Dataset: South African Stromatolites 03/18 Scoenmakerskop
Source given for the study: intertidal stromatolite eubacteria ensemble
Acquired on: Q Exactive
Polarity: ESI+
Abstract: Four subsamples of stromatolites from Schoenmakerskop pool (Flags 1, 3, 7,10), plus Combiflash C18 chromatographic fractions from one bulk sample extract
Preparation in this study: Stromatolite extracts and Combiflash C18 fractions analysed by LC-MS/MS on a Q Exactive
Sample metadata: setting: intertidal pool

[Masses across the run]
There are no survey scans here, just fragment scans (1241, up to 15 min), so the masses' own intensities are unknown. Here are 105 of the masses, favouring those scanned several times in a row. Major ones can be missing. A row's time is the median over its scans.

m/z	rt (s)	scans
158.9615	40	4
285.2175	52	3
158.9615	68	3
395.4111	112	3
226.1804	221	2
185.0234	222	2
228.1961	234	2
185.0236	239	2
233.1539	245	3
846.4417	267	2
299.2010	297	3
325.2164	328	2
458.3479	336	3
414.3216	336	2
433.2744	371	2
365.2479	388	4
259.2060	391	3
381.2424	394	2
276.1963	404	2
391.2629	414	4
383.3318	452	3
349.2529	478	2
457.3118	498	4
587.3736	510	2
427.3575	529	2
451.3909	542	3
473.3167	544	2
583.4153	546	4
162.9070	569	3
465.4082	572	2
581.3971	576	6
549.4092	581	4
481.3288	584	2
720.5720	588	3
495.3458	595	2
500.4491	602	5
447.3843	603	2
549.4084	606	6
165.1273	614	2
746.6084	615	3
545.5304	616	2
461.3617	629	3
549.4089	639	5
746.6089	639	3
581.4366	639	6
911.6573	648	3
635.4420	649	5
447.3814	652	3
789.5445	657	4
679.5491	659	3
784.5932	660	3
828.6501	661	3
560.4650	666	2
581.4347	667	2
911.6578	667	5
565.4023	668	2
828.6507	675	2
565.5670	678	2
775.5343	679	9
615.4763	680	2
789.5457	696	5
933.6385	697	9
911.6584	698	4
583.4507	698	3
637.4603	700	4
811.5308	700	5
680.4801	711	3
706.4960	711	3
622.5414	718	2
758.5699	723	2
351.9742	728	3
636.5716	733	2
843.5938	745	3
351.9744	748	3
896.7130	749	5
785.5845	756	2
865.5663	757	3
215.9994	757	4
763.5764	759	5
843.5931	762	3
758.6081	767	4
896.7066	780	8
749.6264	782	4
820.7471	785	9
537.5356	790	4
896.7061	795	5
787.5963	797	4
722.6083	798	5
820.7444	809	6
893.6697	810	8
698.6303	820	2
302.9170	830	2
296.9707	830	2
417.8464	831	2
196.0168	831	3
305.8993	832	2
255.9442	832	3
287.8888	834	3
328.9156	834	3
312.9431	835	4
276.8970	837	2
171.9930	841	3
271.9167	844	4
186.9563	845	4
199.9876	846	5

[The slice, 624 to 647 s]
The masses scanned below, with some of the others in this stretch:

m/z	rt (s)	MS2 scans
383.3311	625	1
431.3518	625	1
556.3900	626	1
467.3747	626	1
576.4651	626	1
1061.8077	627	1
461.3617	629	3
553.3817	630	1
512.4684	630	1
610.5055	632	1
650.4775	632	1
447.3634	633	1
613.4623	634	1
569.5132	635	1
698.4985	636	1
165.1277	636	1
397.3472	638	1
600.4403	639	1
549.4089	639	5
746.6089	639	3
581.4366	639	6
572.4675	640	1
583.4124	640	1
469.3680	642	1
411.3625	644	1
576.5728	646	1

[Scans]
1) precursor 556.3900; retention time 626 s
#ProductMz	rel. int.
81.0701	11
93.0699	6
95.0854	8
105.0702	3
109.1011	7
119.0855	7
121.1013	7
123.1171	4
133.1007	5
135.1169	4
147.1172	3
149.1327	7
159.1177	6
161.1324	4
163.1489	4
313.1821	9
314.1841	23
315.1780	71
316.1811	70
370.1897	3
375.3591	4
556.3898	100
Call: Fragments with one fitting formula: 163.1489 C12H19+, 161.1324 C12H17+, 159.1177 C12H15+, 149.1327 C11H17+, 135.1169 C10H15+, 133.1007 C10H13+, 123.1171 C9H15+, 121.1013 C9H13+, 119.0855 C9H11+, 109.1011 C8H13+, 95.0854 C7H11+, 93.0699 C7H9+, 81.0701 C6H9+. No confident formula. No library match.

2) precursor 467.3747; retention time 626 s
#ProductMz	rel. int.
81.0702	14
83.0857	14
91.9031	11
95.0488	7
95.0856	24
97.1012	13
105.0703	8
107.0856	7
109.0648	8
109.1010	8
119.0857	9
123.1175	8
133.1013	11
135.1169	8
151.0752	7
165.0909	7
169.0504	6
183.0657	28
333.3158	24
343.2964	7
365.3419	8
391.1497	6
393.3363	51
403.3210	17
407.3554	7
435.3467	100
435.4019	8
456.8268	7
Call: Tentative composition C28H51O5+. Confidence 0.53.
Peak assignments:
  435.3467: C27H47O4+ (loss of CH4O)
  403.3210: C26H43O3+
  393.3363: C25H45O3+ (loss of C3H6O2)
  365.3419: C24H45O2+ (loss of C4H6O3)
  333.3158: C23H41O+ (loss of C5H10O4)
  183.0657: C9H11O4+
  169.0504: C8H9O4+
  165.0909: C10H13O2+
  151.0752: C9H11O2+
  135.1169: C10H15+
  133.1013: C10H13+
  123.1175: C9H15+
  119.0857: C9H11+
  109.1010: C8H13+
  109.0648: C7H9O+
  107.0856: C8H11+
  105.0703: C8H9+
  97.1012: C7H13+
  95.0856: C7H11+
  95.0488: C6H7O+
  83.0857: C6H11+
  81.0702: C6H9+

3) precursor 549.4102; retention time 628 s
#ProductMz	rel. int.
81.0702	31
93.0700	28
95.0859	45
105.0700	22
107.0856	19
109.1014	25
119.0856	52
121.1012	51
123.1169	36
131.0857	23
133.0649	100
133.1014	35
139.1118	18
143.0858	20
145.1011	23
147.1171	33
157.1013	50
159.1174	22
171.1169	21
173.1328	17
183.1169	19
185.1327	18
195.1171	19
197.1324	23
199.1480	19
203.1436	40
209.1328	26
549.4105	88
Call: Tentative composition C40H53O+. Confidence 0.76.
Peak assignments:
  549.4105: precursor
  209.1328: C16H17+
  203.1436: C14H19O+
  199.1480: C15H19+
  197.1324: C15H17+
  195.1171: C15H15+
  185.1327: C14H17+
  183.1169: C14H15+
  173.1328: C13H17+
  171.1169: C13H15+
  159.1174: C12H15+
  157.1013: C12H13+
  147.1171: C11H15+
  145.1011: C11H13+
  143.0858: C11H11+
  139.1118: C9H15O+
  133.1014: C10H13+
  133.0649: C9H9O+
  131.0857: C10H11+
  123.1169: C9H15+
  121.1012: C9H13+
  119.0856: C9H11+
  109.1014: C8H13+
  107.0856: C8H11+
  105.0700: C8H9+
  95.0859: C7H11+
  93.0700: C7H9+
  81.0702: C6H9+

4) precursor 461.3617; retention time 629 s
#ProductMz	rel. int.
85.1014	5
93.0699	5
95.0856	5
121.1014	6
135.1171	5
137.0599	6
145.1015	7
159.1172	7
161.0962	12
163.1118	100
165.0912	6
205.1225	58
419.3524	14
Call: Tentative composition C29H49O4+. A better scan would help confirm this. Confidence 0.77.
Peak assignments:
  419.3524: C27H47O3+ (loss of C2H2O)
  205.1225: C13H17O2+
  165.0912: C10H13O2+
  163.1118: C11H15O+
  161.0962: C11H13O+
  159.1172: C12H15+
  145.1015: C11H13+
  137.0599: C8H9O2+
  135.1171: C10H15+
  121.1014: C9H13+
  95.0856: C7H11+
  93.0699: C7H9+
  85.1014: C6H13+
Ranked candidates for C29H48O4 [M+H]+:
  13'-carboxy-alpha-tocopherol, Cc1c(C)c2c(c(C)c1O)CCC(C)(CCCC(C)CCCC(C)CCCC(C)C(=O)O)O2, p=0.16
  none of these, p=0.84

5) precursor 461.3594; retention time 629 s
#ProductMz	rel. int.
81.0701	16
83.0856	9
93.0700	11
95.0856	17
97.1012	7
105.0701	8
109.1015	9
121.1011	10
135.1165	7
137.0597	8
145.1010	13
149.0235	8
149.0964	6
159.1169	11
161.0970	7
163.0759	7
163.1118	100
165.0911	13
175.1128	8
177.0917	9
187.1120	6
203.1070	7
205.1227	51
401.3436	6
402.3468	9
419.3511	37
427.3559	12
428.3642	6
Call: Fragments with one fitting formula: 163.1118 C11H15O+, 159.1169 C12H15+, 149.0964 C10H13O+, 145.1010 C11H13+, 135.1165 C10H15+, 121.1011 C9H13+, 109.1015 C8H13+, 105.0701 C8H9+, 97.1012 C7H13+, 95.0856 C7H11+, 93.0700 C7H9+, 83.0856 C6H11+, 81.0701 C6H9+. No confident formula. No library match.

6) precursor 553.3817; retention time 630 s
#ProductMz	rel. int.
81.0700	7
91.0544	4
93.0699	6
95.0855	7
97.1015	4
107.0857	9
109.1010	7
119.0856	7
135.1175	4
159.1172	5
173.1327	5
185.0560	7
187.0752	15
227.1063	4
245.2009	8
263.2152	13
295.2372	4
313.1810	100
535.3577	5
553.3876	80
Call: Fragments with one fitting formula: 119.0856 C9H11+, 109.1010 C8H13+, 107.0857 C8H11+, 95.0855 C7H11+, 93.0699 C7H9+, 81.0700 C6H9+. No confident formula. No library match.

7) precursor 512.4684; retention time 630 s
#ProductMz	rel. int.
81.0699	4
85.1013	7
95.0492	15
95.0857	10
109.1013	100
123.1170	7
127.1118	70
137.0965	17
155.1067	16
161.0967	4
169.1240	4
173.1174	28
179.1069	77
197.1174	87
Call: Tentative composition C31H62NO4+. Confidence 0.89.
Peak assignments:
  197.1174: C11H17O3+
  179.1069: C11H15O2+
  173.1174: C9H17O3+
  161.0967: C11H13O+
  155.1067: C9H15O2+
  137.0965: C9H13O+
  127.1118: C8H15O+
  123.1170: C9H15+
  109.1013: C8H13+
  95.0857: C7H11+
  95.0492: C6H7O+
  85.1013: C6H13+
  81.0699: C6H9+

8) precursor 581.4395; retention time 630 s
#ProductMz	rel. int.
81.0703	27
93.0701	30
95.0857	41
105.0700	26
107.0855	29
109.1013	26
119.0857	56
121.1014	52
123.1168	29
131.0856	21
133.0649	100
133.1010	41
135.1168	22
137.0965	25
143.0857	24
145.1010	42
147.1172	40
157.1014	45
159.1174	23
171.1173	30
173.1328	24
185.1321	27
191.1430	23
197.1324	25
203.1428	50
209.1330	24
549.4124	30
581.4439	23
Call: [M+H]+ of C41H56O2; a weak lead is COC(C)(C)CC=CC(C)=CC=CC(C)=CC=CC(C)=CC=CC=C(C)C=CC=C(C)C=CC1=C(C)C(=O)CCC1(C)C or something close to it. Confidence 0.51.
Peak assignments:
  209.1330: C16H17+
  203.1428: C14H19O+
  197.1324: C15H17+
  191.1430: C13H19O+
  185.1321: C14H17+
  173.1328: C13H17+
  171.1173: C13H15+
  159.1174: C12H15+
  157.1014: C12H13+
  147.1172: C11H15+
  145.1010: C11H13+
  143.0857: C11H11+
  137.0965: C9H13O+
  135.1168: C10H15+
  133.1010: C10H13+
  133.0649: C9H9O+
  131.0856: C10H11+
  123.1168: C9H15+
  121.1014: C9H13+
  119.0857: C9H11+
  109.1013: C8H13+
  107.0855: C8H11+
  105.0700: C8H9+
  95.0857: C7H11+
  93.0701: C7H9+
  81.0703: C6H9+
Ranked candidates for C41H56O2 [M+H]+:
  COC(C)(C)CC=CC(C)=CC=CC(C)=CC=CC(C)=CC=CC=C(C)C=CC=C(C)C=CC1=C(C)C(=O)CCC1(C)C, p=0.35
  none of these, p=0.65

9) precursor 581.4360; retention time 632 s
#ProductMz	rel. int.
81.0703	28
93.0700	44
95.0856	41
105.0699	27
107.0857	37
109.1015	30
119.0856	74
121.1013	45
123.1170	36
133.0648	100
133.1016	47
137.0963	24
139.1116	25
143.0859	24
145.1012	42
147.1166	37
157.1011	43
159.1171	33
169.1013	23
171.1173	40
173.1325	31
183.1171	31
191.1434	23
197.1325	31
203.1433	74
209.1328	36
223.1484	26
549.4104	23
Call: [M+H]+ of C41H56O2; a weak lead is COC(C)(C)CC=CC(C)=CC=CC(C)=CC=CC(C)=CC=CC=C(C)C=CC=C(C)C=CC1=C(C)C(=O)CCC1(C)C or something close to it. Confidence 0.51. Likely class: Prenol lipids.
Peak assignments:
  549.4104: C40H53O+ (loss of CH4O)
  223.1484: C17H19+
  209.1328: C16H17+
  203.1433: C14H19O+
  197.1325: C15H17+
  191.1434: C13H19O+
  183.1171: C14H15+
  173.1325: C13H17+
  171.1173: C13H15+
  169.1013: C13H13+
  159.1171: C12H15+
  157.1011: C12H13+
  147.1166: C11H15+
  145.1012: C11H13+
  143.0859: C11H11+
  139.1116: C9H15O+
  137.0963: C9H13O+
  133.1016: C10H13+
  133.0648: C9H9O+
  123.1170: C9H15+
  121.1013: C9H13+
  119.0856: C9H11+
  109.1015: C8H13+
  107.0857: C8H11+
  105.0699: C8H9+
  95.0856: C7H11+
  93.0700: C7H9+
  81.0703: C6H9+
Ranked candidates for C41H56O2 [M+H]+:
  COC(C)(C)CC=CC(C)=CC=CC(C)=CC=CC(C)=CC=CC=C(C)C=CC=C(C)C=CC1=C(C)C(=O)CCC1(C)C, p=0.35
  none of these, p=0.65

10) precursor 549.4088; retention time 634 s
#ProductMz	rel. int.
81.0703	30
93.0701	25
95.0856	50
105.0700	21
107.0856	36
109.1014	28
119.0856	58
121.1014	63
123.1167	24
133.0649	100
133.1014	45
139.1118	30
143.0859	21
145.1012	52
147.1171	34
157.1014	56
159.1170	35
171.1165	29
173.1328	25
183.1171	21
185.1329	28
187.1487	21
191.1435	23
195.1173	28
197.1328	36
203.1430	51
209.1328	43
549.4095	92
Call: Tentative composition C40H53O+. Confidence 0.76.
Peak assignments:
  549.4095: precursor
  209.1328: C16H17+
  203.1430: C14H19O+
  197.1328: C15H17+
  195.1173: C15H15+
  191.1435: C13H19O+
  187.1487: C14H19+
  185.1329: C14H17+
  183.1171: C14H15+
  173.1328: C13H17+
  171.1165: C13H15+
  159.1170: C12H15+
  157.1014: C12H13+
  147.1171: C11H15+
  145.1012: C11H13+
  143.0859: C11H11+
  139.1118: C9H15O+
  133.1014: C10H13+
  133.0649: C9H9O+
  123.1167: C9H15+
  121.1014: C9H13+
  119.0856: C9H11+
  109.1014: C8H13+
  107.0856: C8H11+
  105.0700: C8H9+
  95.0856: C7H11+
  93.0701: C7H9+
  81.0703: C6H9+

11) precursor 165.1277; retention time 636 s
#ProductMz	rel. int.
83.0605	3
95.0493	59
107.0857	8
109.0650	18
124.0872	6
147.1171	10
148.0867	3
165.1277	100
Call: The ion is C11H17O+. Confidence 1.00.
Peak assignments:
  165.1277: precursor
  147.1171: C11H15+ (loss of H2O)
  109.0650: C7H9O+ (loss of C4H8)
  107.0857: C8H11+ (loss of C3H6O)
  95.0493: C6H7O+ (loss of C5H10)

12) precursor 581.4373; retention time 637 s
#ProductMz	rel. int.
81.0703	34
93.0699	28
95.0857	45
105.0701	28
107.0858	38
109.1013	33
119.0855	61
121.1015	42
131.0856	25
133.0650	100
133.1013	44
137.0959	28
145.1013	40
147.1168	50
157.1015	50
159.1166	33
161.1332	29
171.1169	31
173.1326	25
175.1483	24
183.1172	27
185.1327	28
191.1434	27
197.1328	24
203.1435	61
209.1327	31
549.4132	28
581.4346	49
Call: [M+H]+ of C41H56O2; a weak lead is COC(C)(C)CC=CC(C)=CC=CC(C)=CC=CC(C)=CC=CC=C(C)C=CC=C(C)C=CC1=C(C)C(=O)CCC1(C)C or something close to it. Confidence 0.51.
Peak assignments:
  581.4346: precursor
  209.1327: C16H17+
  203.1435: C14H19O+
  197.1328: C15H17+
  191.1434: C13H19O+
  185.1327: C14H17+
  183.1172: C14H15+
  175.1483: C13H19+
  173.1326: C13H17+
  171.1169: C13H15+
  161.1332: C12H17+
  159.1166: C12H15+
  157.1015: C12H13+
  147.1168: C11H15+
  145.1013: C11H13+
  137.0959: C9H13O+
  133.1013: C10H13+
  133.0650: C9H9O+
  131.0856: C10H11+
  121.1015: C9H13+
  119.0855: C9H11+
  109.1013: C8H13+
  107.0858: C8H11+
  105.0701: C8H9+
  95.0857: C7H11+
  93.0699: C7H9+
  81.0703: C6H9+
Ranked candidates for C41H56O2 [M+H]+:
  COC(C)(C)CC=CC(C)=CC=CC(C)=CC=CC(C)=CC=CC=C(C)C=CC=C(C)C=CC1=C(C)C(=O)CCC1(C)C, p=0.35
  none of these, p=0.65

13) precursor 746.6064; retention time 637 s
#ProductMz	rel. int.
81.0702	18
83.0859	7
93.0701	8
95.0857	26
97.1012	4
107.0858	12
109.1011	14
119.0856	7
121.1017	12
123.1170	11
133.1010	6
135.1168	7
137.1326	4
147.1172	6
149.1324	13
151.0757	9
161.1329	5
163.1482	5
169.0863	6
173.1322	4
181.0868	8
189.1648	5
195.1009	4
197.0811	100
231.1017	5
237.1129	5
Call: Likely ubiquinol-8, COc1c(O)c(C)c(CC=C(C)CCC=C(C)CCC=C(C)CCC=C(C)CCC=C(C)CCC=C(C)CCC=C(C)CCC=C(C)C)c(O)c1OC (C49H76O4, [M+NH4]+). Confidence 0.74. Likely class: Prenol lipids.
Peak assignments:
  237.1129: C13H17O4+ from *C(C)=CCc1c(C)c(O)c(OC)c(OC)c1O
  231.1017: C14H15O3+
  197.0811: C10H13O4+ from *Cc1c(C)c(O)c(OC)c(OC)c1O
  195.1009: C11H15O3+
  189.1648: C14H21+
  181.0868: C10H13O3+
  173.1322: C13H17+
  169.0863: C9H13O3+
  163.1482: C12H19+
  161.1329: C12H17+
  151.0757: C9H11O2+
  149.1324: C11H17+
  147.1172: C11H15+
  137.1326: C10H17+ from *CC=C(C)CCC=C(C)C
  135.1168: C10H15+
  133.1010: C10H13+
  123.1170: C9H15+ from *C=C(C)CCC=C(C)C
  121.1017: C9H13+
  119.0856: C9H11+
  109.1011: C8H13+
  107.0858: C8H11+
  97.1012: C7H13+
  95.0857: C7H11+
  93.0701: C7H9+
  83.0859: C6H11+ from *CCC=C(C)C
  81.0702: C6H9+
Ranked candidates for C49H76O4 [M+NH4]+:
  ubiquinol-8, COc1c(O)c(C)c(CC=C(C)CCC=C(C)CCC=C(C)CCC=C(C)CCC=C(C)CCC=C(C)CCC=C(C)CCC=C(C)C)c(O)c1OC, p=0.74
  none of these, p=0.26

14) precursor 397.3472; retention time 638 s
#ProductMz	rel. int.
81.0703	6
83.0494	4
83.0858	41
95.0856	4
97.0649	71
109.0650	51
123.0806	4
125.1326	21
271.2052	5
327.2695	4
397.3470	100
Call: Likely formula C28H44O ([M+H]+, ion C28H45O+). Confidence 0.98.
Peak assignments:
  397.3470: precursor
  327.2695: C23H35O+ (loss of C5H10)
  271.2052: C19H27O+ (loss of C9H18)
  125.1326: C9H17+
  123.0806: C8H11O+
  109.0650: C7H9O+
  97.0649: C6H9O+
  95.0856: C7H11+
  83.0858: C6H11+
  83.0494: C5H7O+
  81.0703: C6H9+
Ranked candidates for C28H44O [M+H]+:
  CC(C)C(C)C=CC(C)C1CCC2C3CCC4=CC(=O)CCC4(C)C3CCC12C, p=0.45
  CCC(C=CCC1CCC2C3CCC4=CC(=O)CCC4(C)C3CCC12C)C(C)C, p=0.07
  CC(C)=CCCC(C)(C)C1CCC2C3CCC4=CC(=O)CCC4(C)C3CCC21C, p=0.04
  none of these, p=0.44

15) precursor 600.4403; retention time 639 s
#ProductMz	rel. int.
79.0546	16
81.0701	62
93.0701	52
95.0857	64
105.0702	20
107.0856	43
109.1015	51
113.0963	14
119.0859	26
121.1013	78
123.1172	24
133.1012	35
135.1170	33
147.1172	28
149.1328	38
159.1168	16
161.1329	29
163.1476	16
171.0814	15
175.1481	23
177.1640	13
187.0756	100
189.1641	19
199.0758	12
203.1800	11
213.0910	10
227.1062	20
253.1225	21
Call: Fragments with one fitting formula: 163.1476 C12H19+, 161.1329 C12H17+, 159.1168 C12H15+, 149.1328 C11H17+, 147.1172 C11H15+, 135.1170 C10H15+, 133.1012 C10H13+, 123.1172 C9H15+, 121.1013 C9H13+, 119.0859 C9H11+, 113.0963 C7H13O+, 109.1015 C8H13+, 107.0856 C8H11+, 105.0702 C8H9+, 95.0857 C7H11+, 93.0701 C7H9+, 81.0701 C6H9+, 79.0546 C6H7+. Formula candidates: C33H63NO6P+, score 0.40; C40H58NO3+, score 0.11. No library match.

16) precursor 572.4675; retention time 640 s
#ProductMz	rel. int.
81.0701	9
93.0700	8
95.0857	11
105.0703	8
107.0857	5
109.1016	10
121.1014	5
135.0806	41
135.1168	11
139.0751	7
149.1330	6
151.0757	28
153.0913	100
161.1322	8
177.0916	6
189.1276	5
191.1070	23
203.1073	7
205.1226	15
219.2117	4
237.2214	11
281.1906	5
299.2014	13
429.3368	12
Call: Likely formula C36H58O4 ([M+NH4]+, ion C36H62NO4+). Confidence 0.83.
Peak assignments:
  429.3368: C28H45O3+ (loss of C8H17NO)
  299.2014: C20H27O2+
  281.1906: C20H25O+
  237.2214: C16H29O+
  219.2117: C16H27+
  205.1226: C13H17O2+
  203.1073: C13H15O2+
  191.1070: C12H15O2+
  189.1276: C13H17O+
  177.0916: C11H13O2+
  161.1322: C12H17+
  153.0913: C9H13O2+
  151.0757: C9H11O2+
  149.1330: C11H17+
  139.0751: C8H11O2+
  135.1168: C10H15+
  135.0806: C9H11O+
  121.1014: C9H13+
  109.1016: C8H13+
  107.0857: C8H11+
  105.0703: C8H9+
  95.0857: C7H11+
  93.0700: C7H9+
  81.0701: C6H9+

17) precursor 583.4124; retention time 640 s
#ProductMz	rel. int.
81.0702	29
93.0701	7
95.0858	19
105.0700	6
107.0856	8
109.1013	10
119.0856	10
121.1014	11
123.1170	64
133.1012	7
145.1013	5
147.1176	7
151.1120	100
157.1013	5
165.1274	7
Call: Tentative composition C40H55O3+. Another ion of the same compound would help confirm this. Confidence 0.87.
Peak assignments:
  165.1274: C11H17O+
  157.1013: C12H13+
  151.1120: C10H15O+
  147.1176: C11H15+
  145.1013: C11H13+
  133.1012: C10H13+
  123.1170: C9H15+
  121.1014: C9H13+
  119.0856: C9H11+
  109.1013: C8H13+
  107.0856: C8H11+
  105.0700: C8H9+
  95.0858: C7H11+
  93.0701: C7H9+
  81.0702: C6H9+

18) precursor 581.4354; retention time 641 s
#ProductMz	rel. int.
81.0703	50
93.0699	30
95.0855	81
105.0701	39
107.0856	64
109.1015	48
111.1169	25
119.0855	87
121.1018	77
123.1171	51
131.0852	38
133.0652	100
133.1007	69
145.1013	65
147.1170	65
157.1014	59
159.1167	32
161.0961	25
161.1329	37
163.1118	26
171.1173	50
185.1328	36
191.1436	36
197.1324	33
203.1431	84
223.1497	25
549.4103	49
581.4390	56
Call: [M+H]+ of C41H56O2; a weak lead is COC(C)(C)CC=CC(C)=CC=CC(C)=CC=CC(C)=CC=CC=C(C)C=CC=C(C)C=CC1=C(C)C(=O)CCC1(C)C or something close to it. Confidence 0.51.
Peak assignments:
  581.4390: precursor
  549.4103: C40H53O+ (loss of CH4O)
  203.1431: C14H19O+
  197.1324: C15H17+
  191.1436: C13H19O+
  185.1328: C14H17+
  171.1173: C13H15+
  163.1118: C11H15O+
  161.1329: C12H17+
  161.0961: C11H13O+
  159.1167: C12H15+
  157.1014: C12H13+
  147.1170: C11H15+
  145.1013: C11H13+
  133.1007: C10H13+
  133.0652: C9H9O+
  131.0852: C10H11+
  123.1171: C9H15+
  121.1018: C9H13+
  119.0855: C9H11+
  111.1169: C8H15+
  109.1015: C8H13+
  107.0856: C8H11+
  105.0701: C8H9+
  95.0855: C7H11+
  93.0699: C7H9+
  81.0703: C6H9+
Ranked candidates for C41H56O2 [M+H]+:
  COC(C)(C)CC=CC(C)=CC=CC(C)=CC=CC(C)=CC=CC=C(C)C=CC=C(C)C=CC1=C(C)C(=O)CCC1(C)C, p=0.35
  none of these, p=0.65

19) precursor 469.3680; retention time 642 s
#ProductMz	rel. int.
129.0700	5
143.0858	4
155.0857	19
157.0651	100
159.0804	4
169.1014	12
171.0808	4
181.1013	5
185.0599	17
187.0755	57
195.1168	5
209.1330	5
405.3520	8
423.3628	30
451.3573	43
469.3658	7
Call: The ion is C31H49O3+. Confidence 0.99.
Peak assignments:
  469.3658: precursor
  451.3573: C31H47O2+ (loss of H2O)
  423.3628: C30H47O+ (loss of CH2O2)
  405.3520: C30H45+ (loss of CH2O2 + H2O)
  209.1330: C16H17+
  195.1168: C15H15+
  187.0755: C12H11O2+
  185.0599: C12H9O2+
  181.1013: C14H13+
  171.0808: C12H11O+
  169.1014: C13H13+
  159.0804: C11H11O+
  157.0651: C11H9O+
  155.0857: C12H11+
  143.0858: C11H11+
  129.0700: C10H9+
Ranked candidates for C31H48O3 [M+H]+:
  3-hydroxy-2-methyl-3-phytyl-2,3-dihydro-1,4-naphthoquinone, CC(=CCC1(O)C(=O)c2ccccc2C(=O)C1C)CCCC(C)CCCC(C)CCCC(C)C, p=0.24
  2-Hydroxy-vitamin K, CC(=CCC1C(=O)c2ccccc2C(=O)C1(C)O)CCCC(C)CCCC(C)CCCC(C)C, p=0.14
  CC(=CCC12OC1(C)C(O)c1ccccc1C2=O)CCCC(C)CCCC(C)CCCC(C)C (in silico), p=0.03
  none of these, p=0.59

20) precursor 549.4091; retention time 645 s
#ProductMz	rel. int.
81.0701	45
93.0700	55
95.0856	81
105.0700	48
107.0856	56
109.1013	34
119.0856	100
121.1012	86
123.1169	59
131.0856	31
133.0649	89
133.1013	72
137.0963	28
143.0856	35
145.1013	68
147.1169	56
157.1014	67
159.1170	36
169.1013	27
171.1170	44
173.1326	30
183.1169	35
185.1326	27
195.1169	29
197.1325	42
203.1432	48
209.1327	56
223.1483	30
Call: Tentative composition C40H53O+. Confidence 0.76.
Peak assignments:
  223.1483: C17H19+
  209.1327: C16H17+
  203.1432: C14H19O+
  197.1325: C15H17+
  195.1169: C15H15+
  185.1326: C14H17+
  183.1169: C14H15+
  173.1326: C13H17+
  171.1170: C13H15+
  169.1013: C13H13+
  159.1170: C12H15+
  157.1014: C12H13+
  147.1169: C11H15+
  145.1013: C11H13+
  143.0856: C11H11+
  137.0963: C9H13O+
  133.1013: C10H13+
  133.0649: C9H9O+
  131.0856: C10H11+
  123.1169: C9H15+
  121.1012: C9H13+
  119.0856: C9H11+
  109.1013: C8H13+
  107.0856: C8H11+
  105.0700: C8H9+
  95.0856: C7H11+
  93.0700: C7H9+
  81.0701: C6H9+

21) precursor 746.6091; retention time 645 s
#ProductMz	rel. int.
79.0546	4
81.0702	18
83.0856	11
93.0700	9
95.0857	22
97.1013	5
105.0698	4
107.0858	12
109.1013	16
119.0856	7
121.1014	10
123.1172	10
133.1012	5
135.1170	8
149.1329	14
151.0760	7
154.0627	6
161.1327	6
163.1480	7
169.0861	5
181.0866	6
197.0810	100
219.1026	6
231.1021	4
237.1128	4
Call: Likely ubiquinol-8, COc1c(O)c(C)c(CC=C(C)CCC=C(C)CCC=C(C)CCC=C(C)CCC=C(C)CCC=C(C)CCC=C(C)CCC=C(C)C)c(O)c1OC (C49H76O4, [M+NH4]+). Confidence 0.73.
Peak assignments:
  237.1128: C13H17O4+ from *C(C)=CCc1c(C)c(O)c(OC)c(OC)c1O
  231.1021: C14H15O3+
  219.1026: C13H15O3+
  197.0810: C10H13O4+ from *Cc1c(C)c(O)c(OC)c(OC)c1O
  181.0866: C10H13O3+
  169.0861: C9H13O3+
  163.1480: C12H19+
  161.1327: C12H17+
  151.0760: C9H11O2+
  149.1329: C11H17+
  135.1170: C10H15+
  133.1012: C10H13+
  123.1172: C9H15+ from *C=C(C)CCC=C(C)C
  121.1014: C9H13+
  119.0856: C9H11+
  109.1013: C8H13+
  107.0858: C8H11+
  105.0698: C8H9+
  97.1013: C7H13+
  95.0857: C7H11+
  93.0700: C7H9+
  83.0856: C6H11+ from *CCC=C(C)C
  81.0702: C6H9+
  79.0546: C6H7+
Ranked candidates for C49H76O4 [M+NH4]+:
  ubiquinol-8, COc1c(O)c(C)c(CC=C(C)CCC=C(C)CCC=C(C)CCC=C(C)CCC=C(C)CCC=C(C)CCC=C(C)CCC=C(C)C)c(O)c1OC, p=0.73
  none of these, p=0.27

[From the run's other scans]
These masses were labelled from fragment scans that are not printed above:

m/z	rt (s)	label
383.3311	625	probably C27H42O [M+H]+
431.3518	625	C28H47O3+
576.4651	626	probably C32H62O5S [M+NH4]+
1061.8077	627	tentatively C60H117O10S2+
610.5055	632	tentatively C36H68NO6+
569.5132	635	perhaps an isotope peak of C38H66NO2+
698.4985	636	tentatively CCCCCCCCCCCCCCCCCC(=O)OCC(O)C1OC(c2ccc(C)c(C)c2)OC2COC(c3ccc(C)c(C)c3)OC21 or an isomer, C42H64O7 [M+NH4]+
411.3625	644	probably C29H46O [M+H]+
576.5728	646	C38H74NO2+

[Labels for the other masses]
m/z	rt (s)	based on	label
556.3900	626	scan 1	unlabelled
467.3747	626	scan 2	tentatively C28H51O5+
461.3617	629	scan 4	tentatively C29H49O4+
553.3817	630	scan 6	unlabelled
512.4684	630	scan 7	tentatively C31H62NO4+
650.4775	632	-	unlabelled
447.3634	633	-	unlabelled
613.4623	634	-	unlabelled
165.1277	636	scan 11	C11H17O+
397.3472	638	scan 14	probably C28H44O [M+H]+
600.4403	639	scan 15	unlabelled
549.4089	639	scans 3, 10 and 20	tentatively C40H53O+
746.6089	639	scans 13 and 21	likely ubiquinol-8, C49H76O4 [M+NH4]+
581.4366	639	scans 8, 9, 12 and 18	tentatively COC(C)(C)CC=CC(C)=CC=CC(C)=CC=CC(C)=CC=CC=C(C)C=CC=C(C)C=CC1=C(C)C(=O)CCC1(C)C or an isomer, C41H56O2 [M+H]+
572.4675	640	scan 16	probably C36H58O4 [M+NH4]+
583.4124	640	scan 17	tentatively C40H55O3+
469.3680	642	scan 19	C31H49O3+